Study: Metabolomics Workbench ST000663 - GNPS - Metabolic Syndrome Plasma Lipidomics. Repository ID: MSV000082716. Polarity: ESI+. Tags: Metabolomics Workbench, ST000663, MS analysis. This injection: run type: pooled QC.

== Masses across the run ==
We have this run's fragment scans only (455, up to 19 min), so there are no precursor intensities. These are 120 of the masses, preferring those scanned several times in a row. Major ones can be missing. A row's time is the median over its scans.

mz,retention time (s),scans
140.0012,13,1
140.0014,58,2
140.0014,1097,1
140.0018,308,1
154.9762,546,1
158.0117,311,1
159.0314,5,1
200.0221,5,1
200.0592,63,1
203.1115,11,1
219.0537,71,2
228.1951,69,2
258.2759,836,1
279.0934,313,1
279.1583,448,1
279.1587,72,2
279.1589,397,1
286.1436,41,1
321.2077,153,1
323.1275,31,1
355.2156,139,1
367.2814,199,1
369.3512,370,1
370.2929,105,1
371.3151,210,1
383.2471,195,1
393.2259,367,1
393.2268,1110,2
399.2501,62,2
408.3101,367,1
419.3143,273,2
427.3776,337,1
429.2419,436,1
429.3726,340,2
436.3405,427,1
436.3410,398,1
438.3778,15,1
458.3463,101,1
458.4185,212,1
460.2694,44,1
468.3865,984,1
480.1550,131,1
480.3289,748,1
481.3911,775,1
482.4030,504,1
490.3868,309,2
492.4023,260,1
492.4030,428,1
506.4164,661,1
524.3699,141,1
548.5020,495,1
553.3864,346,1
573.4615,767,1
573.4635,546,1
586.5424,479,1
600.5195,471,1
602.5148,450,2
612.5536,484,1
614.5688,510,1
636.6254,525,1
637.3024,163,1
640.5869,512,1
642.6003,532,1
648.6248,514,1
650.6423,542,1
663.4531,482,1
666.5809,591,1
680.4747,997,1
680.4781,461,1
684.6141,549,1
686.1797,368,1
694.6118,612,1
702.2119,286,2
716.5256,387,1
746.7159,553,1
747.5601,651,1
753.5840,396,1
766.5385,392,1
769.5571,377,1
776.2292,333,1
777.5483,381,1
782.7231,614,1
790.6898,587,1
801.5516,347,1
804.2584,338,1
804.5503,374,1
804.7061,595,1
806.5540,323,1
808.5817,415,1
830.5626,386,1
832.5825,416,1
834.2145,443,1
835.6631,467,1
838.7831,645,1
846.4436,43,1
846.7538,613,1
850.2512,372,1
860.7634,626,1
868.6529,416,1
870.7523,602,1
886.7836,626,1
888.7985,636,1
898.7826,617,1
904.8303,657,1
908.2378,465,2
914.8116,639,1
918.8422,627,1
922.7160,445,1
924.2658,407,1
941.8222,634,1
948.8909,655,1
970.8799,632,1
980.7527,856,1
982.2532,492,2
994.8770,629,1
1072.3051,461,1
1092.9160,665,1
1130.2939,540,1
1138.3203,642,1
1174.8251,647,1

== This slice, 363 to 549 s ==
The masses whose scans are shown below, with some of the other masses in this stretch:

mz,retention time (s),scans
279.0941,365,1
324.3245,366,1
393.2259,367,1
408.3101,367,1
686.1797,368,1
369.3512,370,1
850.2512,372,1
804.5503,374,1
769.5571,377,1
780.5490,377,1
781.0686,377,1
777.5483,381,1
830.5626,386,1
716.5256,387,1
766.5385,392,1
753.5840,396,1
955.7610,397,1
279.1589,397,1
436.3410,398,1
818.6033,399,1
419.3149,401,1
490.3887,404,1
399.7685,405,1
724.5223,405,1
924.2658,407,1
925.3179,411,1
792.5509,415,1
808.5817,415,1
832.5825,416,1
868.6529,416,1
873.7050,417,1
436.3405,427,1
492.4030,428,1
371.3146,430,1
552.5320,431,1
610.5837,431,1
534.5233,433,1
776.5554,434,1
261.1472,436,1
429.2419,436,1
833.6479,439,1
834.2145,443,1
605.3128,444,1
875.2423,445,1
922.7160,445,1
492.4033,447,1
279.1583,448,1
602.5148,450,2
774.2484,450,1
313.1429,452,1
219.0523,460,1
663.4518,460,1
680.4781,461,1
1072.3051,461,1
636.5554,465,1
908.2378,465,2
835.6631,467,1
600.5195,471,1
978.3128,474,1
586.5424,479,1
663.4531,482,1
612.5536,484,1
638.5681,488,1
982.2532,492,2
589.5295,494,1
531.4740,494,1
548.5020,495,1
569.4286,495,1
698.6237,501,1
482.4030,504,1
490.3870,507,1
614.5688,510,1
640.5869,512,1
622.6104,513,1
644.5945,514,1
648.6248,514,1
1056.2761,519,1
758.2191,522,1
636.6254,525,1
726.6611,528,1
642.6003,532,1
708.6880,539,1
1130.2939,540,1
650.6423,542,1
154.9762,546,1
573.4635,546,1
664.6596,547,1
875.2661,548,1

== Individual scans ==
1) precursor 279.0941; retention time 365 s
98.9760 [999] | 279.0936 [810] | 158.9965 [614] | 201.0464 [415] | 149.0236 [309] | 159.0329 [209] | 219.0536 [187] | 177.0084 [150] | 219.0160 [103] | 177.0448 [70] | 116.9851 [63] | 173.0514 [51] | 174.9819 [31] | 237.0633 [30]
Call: The ion is C18H16OP+. Much of the strong signal is not assigned to this ion.

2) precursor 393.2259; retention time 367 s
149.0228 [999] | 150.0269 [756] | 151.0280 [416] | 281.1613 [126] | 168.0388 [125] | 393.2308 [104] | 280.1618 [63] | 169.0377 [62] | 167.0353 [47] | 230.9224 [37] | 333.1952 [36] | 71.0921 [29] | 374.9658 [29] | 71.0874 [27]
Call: Tentative composition C22H33O6+. This spectrum alone may not be enough to confirm it.

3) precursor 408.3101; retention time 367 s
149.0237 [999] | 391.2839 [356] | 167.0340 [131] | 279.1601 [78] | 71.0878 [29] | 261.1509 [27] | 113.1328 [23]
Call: C24H42NO4+; most likely C24H38O4 as [M+NH4]+. No structure assigned. Estimated probability 0.87. Class: Benzene and substituted derivatives.
Fragment ions: m/z 149.0237 C8H5O3+ | m/z 167.0340 C8H7O4+ | m/z 279.1601 C16H23O4+ (C8H19N lost) | m/z 391.2839 C24H39O4+ (NH3 lost)

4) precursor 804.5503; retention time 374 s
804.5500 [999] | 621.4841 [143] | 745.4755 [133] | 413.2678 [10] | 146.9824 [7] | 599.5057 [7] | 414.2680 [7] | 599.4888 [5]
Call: C44H80NNaO8P+; most likely C44H80NO8P as [M+Na]+. No structure assigned. Estimated probability 0.73. Class: Glycerophospholipids.
Fragment ions: m/z 146.9824 C2H5NaO4P+ | m/z 599.5057 C39H67O4+ | m/z 745.4755 C41H71NaO8P+ (C3H9N lost) | m/z 804.5500 C44H80NNaO8P+ (precursor)

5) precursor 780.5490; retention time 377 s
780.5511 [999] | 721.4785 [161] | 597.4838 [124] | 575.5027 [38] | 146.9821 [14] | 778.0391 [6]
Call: Tentatively the lipid PC 34:2 (C42H80NO8P, [M+Na]+). A better scan would help confirm this. Estimated probability 0.58.
Fragment ions: m/z 146.9821 C2H5NaO4P+ | m/z 721.4785 C39H71NaO8P+ (C3H9N lost) | m/z 780.5511 C42H80NNaO8P+ (precursor)

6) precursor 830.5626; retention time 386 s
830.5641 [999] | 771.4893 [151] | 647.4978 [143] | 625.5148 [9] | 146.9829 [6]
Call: C46H82NNaO8P+; most likely C46H82NO8P as [M+Na]+. No structure assigned. Estimated probability 0.74. Class: Glycerophospholipids.
Fragment ions: m/z 771.4893 C43H73NaO8P+ (C3H9N lost) | m/z 830.5641 C46H82NNaO8P+ (precursor)

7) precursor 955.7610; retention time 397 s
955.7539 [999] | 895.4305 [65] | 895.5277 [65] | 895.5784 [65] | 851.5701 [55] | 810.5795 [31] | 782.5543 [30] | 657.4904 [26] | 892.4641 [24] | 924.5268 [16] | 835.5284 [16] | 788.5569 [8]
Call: Tentative composition C57H104NaO9+. This ion alone may not settle the call.

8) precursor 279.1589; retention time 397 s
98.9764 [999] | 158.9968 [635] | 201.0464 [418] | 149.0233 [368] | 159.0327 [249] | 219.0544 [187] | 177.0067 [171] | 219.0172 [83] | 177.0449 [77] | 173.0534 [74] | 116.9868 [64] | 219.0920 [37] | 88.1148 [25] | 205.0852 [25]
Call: Reads as calcium adduct ion (CaC10H27N2O4+). Estimated probability 0.73.

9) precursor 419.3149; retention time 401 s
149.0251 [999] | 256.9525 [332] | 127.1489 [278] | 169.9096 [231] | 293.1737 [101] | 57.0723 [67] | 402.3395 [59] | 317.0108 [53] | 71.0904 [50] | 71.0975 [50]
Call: C26H43O4+; most likely C26H42O4 as [M+H]+. No structure assigned.

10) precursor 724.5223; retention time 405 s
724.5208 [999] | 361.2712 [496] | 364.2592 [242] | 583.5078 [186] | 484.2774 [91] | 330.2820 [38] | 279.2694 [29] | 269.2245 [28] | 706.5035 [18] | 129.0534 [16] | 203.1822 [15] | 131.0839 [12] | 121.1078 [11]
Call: Likely the lipid PE O-34:2 (C39H76NO7P, [M+Na]+). This ion alone may not settle the call. Estimated probability 0.72.
Fragment ions: m/z 279.2694 C19H35O+ | m/z 361.2712 C21H38NaO3+ | m/z 484.2774 C23H44NNaO6P+ | m/z 583.5078 C37H68NaO3+ (C2H8NO4P lost) | m/z 724.5208 C39H76NNaO7P+ (precursor)

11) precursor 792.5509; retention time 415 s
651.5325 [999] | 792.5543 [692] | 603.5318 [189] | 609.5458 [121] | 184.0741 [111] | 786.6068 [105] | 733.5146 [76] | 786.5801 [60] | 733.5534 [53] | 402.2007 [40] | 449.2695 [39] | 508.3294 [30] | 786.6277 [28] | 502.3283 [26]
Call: The ion is C45H79NO8P+.

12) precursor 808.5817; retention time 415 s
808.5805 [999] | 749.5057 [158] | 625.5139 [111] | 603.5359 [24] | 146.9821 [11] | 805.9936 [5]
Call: Tentative composition C44H84NNaO8P+. Estimated probability 0.64. Class: Glycerophospholipids.
Fragment ions: m/z 146.9821 C2H5NaO4P+ | m/z 749.5057 C41H75NaO8P+ (C3H9N lost) | m/z 808.5805 C44H84NNaO8P+ (precursor)

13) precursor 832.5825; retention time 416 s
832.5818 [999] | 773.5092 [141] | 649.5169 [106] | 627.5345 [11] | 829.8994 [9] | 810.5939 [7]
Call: C46H84NNaO8P+; most likely C46H84NO8P as [M+Na]+. No structure assigned. Estimated probability 0.80. Class: Glycerophospholipids.
Fragment ions: m/z 773.5092 C43H75NaO8P+ (C3H9N lost) | m/z 832.5818 C46H84NNaO8P+ (precursor)

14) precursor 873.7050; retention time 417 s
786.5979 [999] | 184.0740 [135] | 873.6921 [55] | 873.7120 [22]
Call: Tentative composition C49H98N2O8P+.
Fragment ions: m/z 184.0740 C5H15NO4P+ | m/z 786.5979 C44H85NO8P+ (C5H13N lost) | m/z 873.7120 C49H98N2O8P+ (precursor)

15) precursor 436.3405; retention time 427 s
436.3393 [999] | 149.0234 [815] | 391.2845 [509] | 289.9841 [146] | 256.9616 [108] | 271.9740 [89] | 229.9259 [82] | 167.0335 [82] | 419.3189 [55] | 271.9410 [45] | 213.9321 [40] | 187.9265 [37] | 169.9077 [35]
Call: Tentative composition C26H46NO4+. This spectrum alone may not be enough to confirm it. Estimated probability 0.66.
Fragment ions: m/z 149.0234 C8H5O3+ | m/z 167.0335 C8H7O4+ | m/z 391.2845 C24H39O4+ (C2H7N lost) | m/z 436.3393 C26H46NO4+ (precursor)

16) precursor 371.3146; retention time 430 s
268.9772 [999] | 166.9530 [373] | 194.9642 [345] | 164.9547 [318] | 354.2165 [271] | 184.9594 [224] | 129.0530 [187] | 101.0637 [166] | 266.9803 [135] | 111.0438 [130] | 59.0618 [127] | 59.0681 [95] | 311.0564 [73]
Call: Tentative composition C22H43O4+. This spectrum alone may not be enough to confirm it. Much of the strong signal is not assigned to this ion.

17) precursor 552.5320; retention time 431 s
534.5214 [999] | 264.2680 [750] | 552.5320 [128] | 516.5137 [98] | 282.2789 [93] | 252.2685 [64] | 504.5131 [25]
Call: Cer 18:1;O2/17:0, C35H69NO3, [M+H]+; ceramide by its class-specific fragments. Double-bond positions are not determined.
Fragment ions: m/z 252.2685 C17H34N+ | m/z 264.2680 C18H34N+ | m/z 282.2789 C18H36NO+ | m/z 516.5137 C35H66NO+ (2 H2O lost) | m/z 534.5214 C35H68NO2+ (H2O lost) | m/z 552.5320 C35H70NO3+ (precursor)

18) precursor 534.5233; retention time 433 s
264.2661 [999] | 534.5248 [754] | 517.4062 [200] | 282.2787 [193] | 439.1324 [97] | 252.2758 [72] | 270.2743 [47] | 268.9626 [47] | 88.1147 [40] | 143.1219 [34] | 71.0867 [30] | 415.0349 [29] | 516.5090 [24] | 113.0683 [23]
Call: Comes out with scan 17, and together they fit one molecule, C35H69NO3, as [M+H]+ there and [M+H-H2O]+ here. That would make the ion C35H68NO2+.

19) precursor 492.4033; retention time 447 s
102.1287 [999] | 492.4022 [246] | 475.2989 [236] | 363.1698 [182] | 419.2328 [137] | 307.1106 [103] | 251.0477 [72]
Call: Fragments with one fitting formula: 102.1287 C6H16N+. Candidate ion formulas, none certain: C30H54NO4+, score 0.49. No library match.

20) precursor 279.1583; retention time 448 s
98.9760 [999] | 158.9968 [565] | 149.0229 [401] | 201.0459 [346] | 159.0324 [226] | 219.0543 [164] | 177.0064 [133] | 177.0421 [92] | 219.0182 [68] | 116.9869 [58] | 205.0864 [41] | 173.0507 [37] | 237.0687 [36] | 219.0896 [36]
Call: Reads as calcium adduct ion (CaC10H27N2O4+). Estimated probability 0.73.

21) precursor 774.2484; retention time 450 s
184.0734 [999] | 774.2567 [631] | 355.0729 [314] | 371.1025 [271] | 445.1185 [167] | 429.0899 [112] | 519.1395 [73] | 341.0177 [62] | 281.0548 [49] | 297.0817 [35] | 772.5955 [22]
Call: Reads as siloxane background ion. A better scan would help confirm this. Estimated probability 0.93.

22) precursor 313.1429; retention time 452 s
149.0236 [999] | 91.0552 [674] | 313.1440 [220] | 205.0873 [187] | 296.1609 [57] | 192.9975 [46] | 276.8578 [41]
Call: Likely Benzyl butyl phthalate, CCCCOC(=O)c1ccccc1C(=O)OCc1ccccc1 or a close isomer (C19H20O4, [M+H]+). Estimated probability 0.81. Class: Benzene and substituted derivatives.
Fragment ions: m/z 91.0552 C7H7+ | m/z 149.0236 C8H5O3+ (C11H16O lost) | m/z 313.1440 C19H21O4+ (precursor)
Possible structures for C19H20O4 [M+H]+ (probability): Benzyl butyl phthalate, CCCCOC(=O)c1ccccc1C(=O)OCc1ccccc1, p=0.45 | none of these, p=0.55

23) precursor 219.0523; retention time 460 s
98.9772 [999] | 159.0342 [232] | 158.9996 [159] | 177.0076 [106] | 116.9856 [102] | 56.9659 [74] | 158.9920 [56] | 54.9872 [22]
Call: Reads as metal adduct ion. Estimated probability 0.60.

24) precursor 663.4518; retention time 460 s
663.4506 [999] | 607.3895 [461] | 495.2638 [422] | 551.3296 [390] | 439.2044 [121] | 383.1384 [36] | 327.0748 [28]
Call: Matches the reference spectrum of Tris(2,4-di-tert-butylphenyl)phosphate. Formula C42H63O4P, ion [M+H]+, structure CC(C)(C)c1ccc(OP(=O)(Oc2ccc(C(C)(C)C)cc2C(C)(C)C)Oc2ccc(C(C)(C)C)cc2C(C)(C)C)c(C(C)(C)C)c1. Compound class: Organic phosphoric acids and derivatives.
Fragment ions: m/z 439.2044 C26H32O4P+ | m/z 495.2638 C30H40O4P+ (C12H24 lost) | m/z 551.3296 C34H48O4P+ (C8H16 lost) | m/z 607.3895 C38H56O4P+ (C4H8 lost) | m/z 663.4506 C42H64O4P+ (precursor)

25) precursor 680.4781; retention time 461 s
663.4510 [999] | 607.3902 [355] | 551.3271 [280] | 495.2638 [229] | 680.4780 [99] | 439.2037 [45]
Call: Elutes with scan 24, and the two masses fit one molecule, C42H63O4P, as [M+H]+ there and [M+NH4]+ here. Likely Tris(2,4-di-tert-butylphenyl)phosphate, CC(C)(C)c1ccc(OP(=O)(Oc2ccc(C(C)(C)C)cc2C(C)(C)C)Oc2ccc(C(C)(C)C)cc2C(C)(C)C)c(C(C)(C)C)c1 or a close isomer (C42H63O4P, [M+NH4]+). Estimated probability 0.78. Class: Organic phosphoric acids and derivatives.
Fragment ions: m/z 439.2037 C26H32O4P+ | m/z 495.2638 C30H40O4P+ (C12H27N lost) | m/z 551.3271 C34H48O4P+ (C8H19N lost) | m/z 607.3902 C38H56O4P+ (C4H11N lost) | m/z 663.4510 C42H64O4P+ (NH3 lost) | m/z 680.4780 C42H67NO4P+ (precursor)
Possible structures for C42H63O4P [M+NH4]+ (probability): Tris(2,4-di-tert-butylphenyl)phosphate, CC(C)(C)c1ccc(OP(=O)(Oc2ccc(C(C)(C)C)cc2C(C)(C)C)Oc2ccc(C(C)(C)C)cc2C(C)(C)C)c(C(C)(C)C)c1, p=0.39 | tris(3,5-ditert-butylphenyl) phosphate, CC(C)(C)c1cc(OP(=O)(Oc2cc(C(C)(C)C)cc(C(C)(C)C)c2)Oc2cc(C(C)(C)C)cc(C(C)(C)C)c2)cc(C(C)(C)C)c1, p=0.04 | none of these, p=0.57

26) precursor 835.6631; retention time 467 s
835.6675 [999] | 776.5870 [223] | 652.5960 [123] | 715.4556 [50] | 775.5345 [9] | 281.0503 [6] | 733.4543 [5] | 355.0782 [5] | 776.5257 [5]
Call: The ion is C47H93N2NaO6P+. A better scan would help confirm this.

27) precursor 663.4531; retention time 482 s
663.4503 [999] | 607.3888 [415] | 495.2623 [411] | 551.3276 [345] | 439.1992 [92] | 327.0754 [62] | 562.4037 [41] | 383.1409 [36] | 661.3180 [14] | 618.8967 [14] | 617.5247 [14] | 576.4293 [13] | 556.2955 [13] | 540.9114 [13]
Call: Tentative composition C42H64O4P+. This spectrum alone may not be enough to confirm it. Estimated probability 0.69.
Fragment ions: m/z 383.1409 C22H24O4P+ | m/z 551.3276 C34H48O4P+ (C8H16 lost) | m/z 607.3888 C38H56O4P+ (C4H8 lost) | m/z 663.4503 C42H64O4P+ (precursor)
Possible structures for C42H63O4P [M+H]+ (probability): Tris(2,4-di-tert-butylphenyl)phosphate, CC(C)(C)c1ccc(OP(=O)(Oc2ccc(C(C)(C)C)cc2C(C)(C)C)Oc2ccc(C(C)(C)C)cc2C(C)(C)C)c(C(C)(C)C)c1, p=0.25 | tris(3,5-ditert-butylphenyl) phosphate, CC(C)(C)c1cc(OP(=O)(Oc2cc(C(C)(C)C)cc(C(C)(C)C)c2)Oc2cc(C(C)(C)C)cc(C(C)(C)C)c2)cc(C(C)(C)C)c1, p=0.05 | tris(2,5-ditert-butylphenyl) phosphate, CC(C)(C)c1ccc(C(C)(C)C)c(OP(=O)(Oc2cc(C(C)(C)C)ccc2C(C)(C)C)Oc2cc(C(C)(C)C)ccc2C(C)(C)C)c1, p=0.03 | tris(3,4-ditert-butylphenyl) phosphate, CC(C)(C)c1ccc(OP(=O)(Oc2ccc(C(C)(C)C)c(C(C)(C)C)c2)Oc2ccc(C(C)(C)C)c(C(C)(C)C)c2)cc1C(C)(C)C, p=0.03 | tris(2,3-ditert-butylphenyl) phosphate, CC(C)(C)c1cccc(OP(=O)(Oc2cccc(C(C)(C)C)c2C(C)(C)C)Oc2cccc(C(C)(C)C)c2C(C)(C)C)c1C(C)(C)C, p=0.03 | none of these, p=0.61

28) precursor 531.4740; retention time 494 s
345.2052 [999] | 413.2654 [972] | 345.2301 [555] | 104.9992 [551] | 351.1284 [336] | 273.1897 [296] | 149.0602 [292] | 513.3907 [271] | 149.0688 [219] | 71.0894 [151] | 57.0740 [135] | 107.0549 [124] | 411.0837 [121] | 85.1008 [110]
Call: Tentative composition C35H63O3+. A better scan would help confirm this.

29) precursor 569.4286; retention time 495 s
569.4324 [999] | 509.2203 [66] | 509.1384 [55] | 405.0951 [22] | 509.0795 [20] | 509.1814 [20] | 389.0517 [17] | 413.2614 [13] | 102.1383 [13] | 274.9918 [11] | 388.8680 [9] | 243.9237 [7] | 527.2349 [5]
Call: Tentative composition C35H62KO3+. This ion alone may not settle the call.

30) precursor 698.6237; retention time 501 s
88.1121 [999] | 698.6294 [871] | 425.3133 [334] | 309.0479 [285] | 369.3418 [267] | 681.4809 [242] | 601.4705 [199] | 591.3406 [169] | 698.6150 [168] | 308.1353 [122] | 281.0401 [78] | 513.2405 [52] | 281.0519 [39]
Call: Tentative composition C42H84NO6+. A better scan would help confirm this.

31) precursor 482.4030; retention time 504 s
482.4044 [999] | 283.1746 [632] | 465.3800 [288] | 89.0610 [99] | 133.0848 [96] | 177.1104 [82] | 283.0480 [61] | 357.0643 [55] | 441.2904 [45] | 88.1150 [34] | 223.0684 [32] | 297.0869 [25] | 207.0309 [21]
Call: Tentative composition C25H56NO7+. This spectrum alone may not be enough to confirm it. Estimated probability 0.70.
Fragment ions: m/z 283.1746 C12H27O7+ (C13H29N lost) | m/z 465.3800 C25H53O7+ (NH3 lost) | m/z 482.4044 C25H56NO7+ (precursor)
Possible structures for C25H52O7 [M+NH4]+ (probability): CCCCCCCCCCCCCOCCOCCOCCOCCOCCOCCO, p=0.16 | CCCCCCCCCCCC(C)OCCOCCOCCOCCOCCOCCO (in silico), p=0.06 | none of these, p=0.78

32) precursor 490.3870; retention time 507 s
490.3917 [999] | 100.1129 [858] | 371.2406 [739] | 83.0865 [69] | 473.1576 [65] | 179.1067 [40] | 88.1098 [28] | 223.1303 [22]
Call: Tentative composition C30H52NO4+. A better scan would help confirm this. Estimated probability 0.71.
Fragment ions: m/z 83.0865 C6H11+ | m/z 100.1129 C6H14N+ | m/z 179.1067 C11H15O2+ | m/z 490.3917 C30H52NO4+ (precursor)

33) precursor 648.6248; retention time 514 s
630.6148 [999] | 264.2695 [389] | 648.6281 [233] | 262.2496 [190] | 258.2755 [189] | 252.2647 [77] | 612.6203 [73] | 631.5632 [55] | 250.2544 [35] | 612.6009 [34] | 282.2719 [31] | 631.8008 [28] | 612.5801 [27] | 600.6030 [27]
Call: Losses from the precursor: H2O to 630.6148. Candidate ion formulas, none certain: C42H82NO3+, score 0.93. The first would be C42H81NO3 as [M+H]+. Under C42H82NO3+: assigned product ions: 630.6148 C42H80NO2+, 264.2695 C18H34N+. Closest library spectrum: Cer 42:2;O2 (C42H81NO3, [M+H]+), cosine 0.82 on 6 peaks; too weak to name it.

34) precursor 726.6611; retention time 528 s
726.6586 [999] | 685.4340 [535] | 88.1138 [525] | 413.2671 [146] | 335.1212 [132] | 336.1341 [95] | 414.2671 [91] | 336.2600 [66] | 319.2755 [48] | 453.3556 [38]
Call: Tentative composition C44H88NO6+. A better scan would help confirm this.

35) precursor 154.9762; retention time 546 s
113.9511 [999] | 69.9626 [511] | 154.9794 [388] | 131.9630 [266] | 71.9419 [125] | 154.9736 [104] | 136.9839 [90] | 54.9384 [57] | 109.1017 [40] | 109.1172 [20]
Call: Reads as inorganic or metal-containing ion. Estimated probability 0.80.

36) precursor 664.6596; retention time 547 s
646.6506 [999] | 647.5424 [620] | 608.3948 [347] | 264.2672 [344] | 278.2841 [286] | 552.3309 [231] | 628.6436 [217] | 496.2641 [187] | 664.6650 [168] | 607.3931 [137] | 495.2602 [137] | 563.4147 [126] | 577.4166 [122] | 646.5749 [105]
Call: Likely the lipid Cer 43:1;O2 (C43H85NO3, [M+H]+).

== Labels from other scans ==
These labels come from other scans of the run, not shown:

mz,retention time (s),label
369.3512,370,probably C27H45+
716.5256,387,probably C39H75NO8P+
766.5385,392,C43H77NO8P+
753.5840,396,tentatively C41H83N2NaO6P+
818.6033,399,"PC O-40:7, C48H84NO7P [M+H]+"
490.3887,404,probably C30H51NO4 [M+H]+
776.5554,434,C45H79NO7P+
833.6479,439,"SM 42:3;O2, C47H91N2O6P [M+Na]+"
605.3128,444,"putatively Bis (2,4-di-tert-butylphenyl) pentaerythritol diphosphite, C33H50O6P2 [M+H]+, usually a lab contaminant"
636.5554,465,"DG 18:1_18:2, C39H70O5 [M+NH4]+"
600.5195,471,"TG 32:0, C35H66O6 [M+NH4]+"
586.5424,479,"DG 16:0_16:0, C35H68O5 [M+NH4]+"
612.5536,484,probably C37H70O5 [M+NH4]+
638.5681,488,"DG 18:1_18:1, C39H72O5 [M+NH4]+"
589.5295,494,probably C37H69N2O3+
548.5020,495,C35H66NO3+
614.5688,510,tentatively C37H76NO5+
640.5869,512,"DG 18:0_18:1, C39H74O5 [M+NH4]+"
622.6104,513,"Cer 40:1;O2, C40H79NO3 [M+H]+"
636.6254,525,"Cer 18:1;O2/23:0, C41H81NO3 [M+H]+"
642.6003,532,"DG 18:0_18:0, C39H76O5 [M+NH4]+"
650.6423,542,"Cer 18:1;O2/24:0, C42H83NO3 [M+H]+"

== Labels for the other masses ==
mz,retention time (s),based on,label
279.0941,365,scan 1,probably C18H16OP+ (the spectrum may be mixed)
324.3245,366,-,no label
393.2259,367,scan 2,tentatively C22H33O6+
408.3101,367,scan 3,probably C24H38O4 [M+NH4]+
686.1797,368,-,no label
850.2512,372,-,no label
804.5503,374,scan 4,probably C44H80NO8P [M+Na]+
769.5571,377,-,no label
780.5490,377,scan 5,"tentatively PC 34:2, C42H80NO8P [M+Na]+"
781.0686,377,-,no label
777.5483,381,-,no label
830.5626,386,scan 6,probably C46H82NO8P [M+Na]+
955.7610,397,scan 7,tentatively C57H104NaO9+
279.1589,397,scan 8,probably a calcium adduct ion
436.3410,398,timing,probably [M+NH4]+ of the molecule that gives 419.3149 (C26H42O4)
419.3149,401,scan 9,probably C26H42O4 [M+H]+
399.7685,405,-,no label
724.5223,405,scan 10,"likely PE O-34:2, C39H76NO7P [M+Na]+"
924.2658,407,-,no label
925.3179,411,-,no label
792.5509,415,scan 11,probably C45H79NO8P+
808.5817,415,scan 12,tentatively C44H84NNaO8P+
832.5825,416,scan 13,probably C46H84NO8P [M+Na]+
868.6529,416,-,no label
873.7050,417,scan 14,tentatively C49H98N2O8P+
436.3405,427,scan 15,tentatively C26H46NO4+
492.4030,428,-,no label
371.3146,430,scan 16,tentatively C22H43O4+ (the spectrum may be mixed)
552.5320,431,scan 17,"Cer 18:1;O2/17:0, C35H69NO3 [M+H]+"
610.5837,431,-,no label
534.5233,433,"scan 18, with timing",probably [M+H-H2O]+ of the molecule that gives 552.5320 (Cer 18:1;O2/17:0)
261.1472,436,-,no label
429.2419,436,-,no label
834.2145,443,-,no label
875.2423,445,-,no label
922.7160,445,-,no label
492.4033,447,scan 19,no label
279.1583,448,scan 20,probably a calcium adduct ion
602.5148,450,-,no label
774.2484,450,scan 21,probably a siloxane background ion
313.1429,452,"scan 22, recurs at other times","likely Benzyl butyl phthalate or an isomer, C19H20O4 [M+H]+, usually a lab contaminant (perhaps background, or a peak's tail)"
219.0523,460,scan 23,probably a metal adduct ion
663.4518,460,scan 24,"putatively Tris(2,4-di-tert-butylphenyl)phosphate, C42H63O4P [M+H]+, usually a lab contaminant"
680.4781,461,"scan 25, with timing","probably [M+NH4]+ of the molecule that gives 663.4518 (putatively Tris(2,4-di-tert-butylphenyl)phosphate), usually a lab contaminant"
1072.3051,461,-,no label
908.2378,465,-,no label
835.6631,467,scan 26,probably C47H93N2NaO6P+
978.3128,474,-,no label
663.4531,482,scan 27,tentatively C42H64O4P+
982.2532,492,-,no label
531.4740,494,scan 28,tentatively C35H63O3+
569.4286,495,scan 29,tentatively C35H62KO3+
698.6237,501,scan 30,tentatively C42H84NO6+
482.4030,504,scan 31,tentatively C25H56NO7+
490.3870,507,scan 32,tentatively C30H52NO4+
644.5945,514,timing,probably [M+Na]+ of the molecule that gives 622.6104 (Cer 40:1;O2)
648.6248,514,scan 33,no label
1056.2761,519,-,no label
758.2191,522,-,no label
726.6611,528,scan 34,tentatively C44H88NO6+
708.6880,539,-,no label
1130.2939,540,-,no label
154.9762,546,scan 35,probably an inorganic or metal-containing ion
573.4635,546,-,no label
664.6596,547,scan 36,"likely Cer 43:1;O2, C43H85NO3 [M+H]+"
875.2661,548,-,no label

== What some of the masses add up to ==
- At 401 s, 2 masses probably come from one molecule, C26H42O4: 419.3149 [M+H]+ and 436.3410 [M+NH4]+.
- At 431 s, 2 masses probably come from one molecule, Cer 18:1;O2/17:0 (C35H69NO3): 552.5320 [M+H]+ and 534.5233 [M+H-H2O]+.
- At 460 s, 2 masses probably come from one molecule, putatively Tris(2,4-di-tert-butylphenyl)phosphate (C42H63O4P), usually a lab contaminant: 663.4518 [M+H]+ and 680.4781 [M+NH4]+.
- At 513 s, 2 masses probably come from one molecule, Cer 40:1;O2 (C40H79NO3): 622.6104 [M+H]+ and 644.5945 [M+Na]+.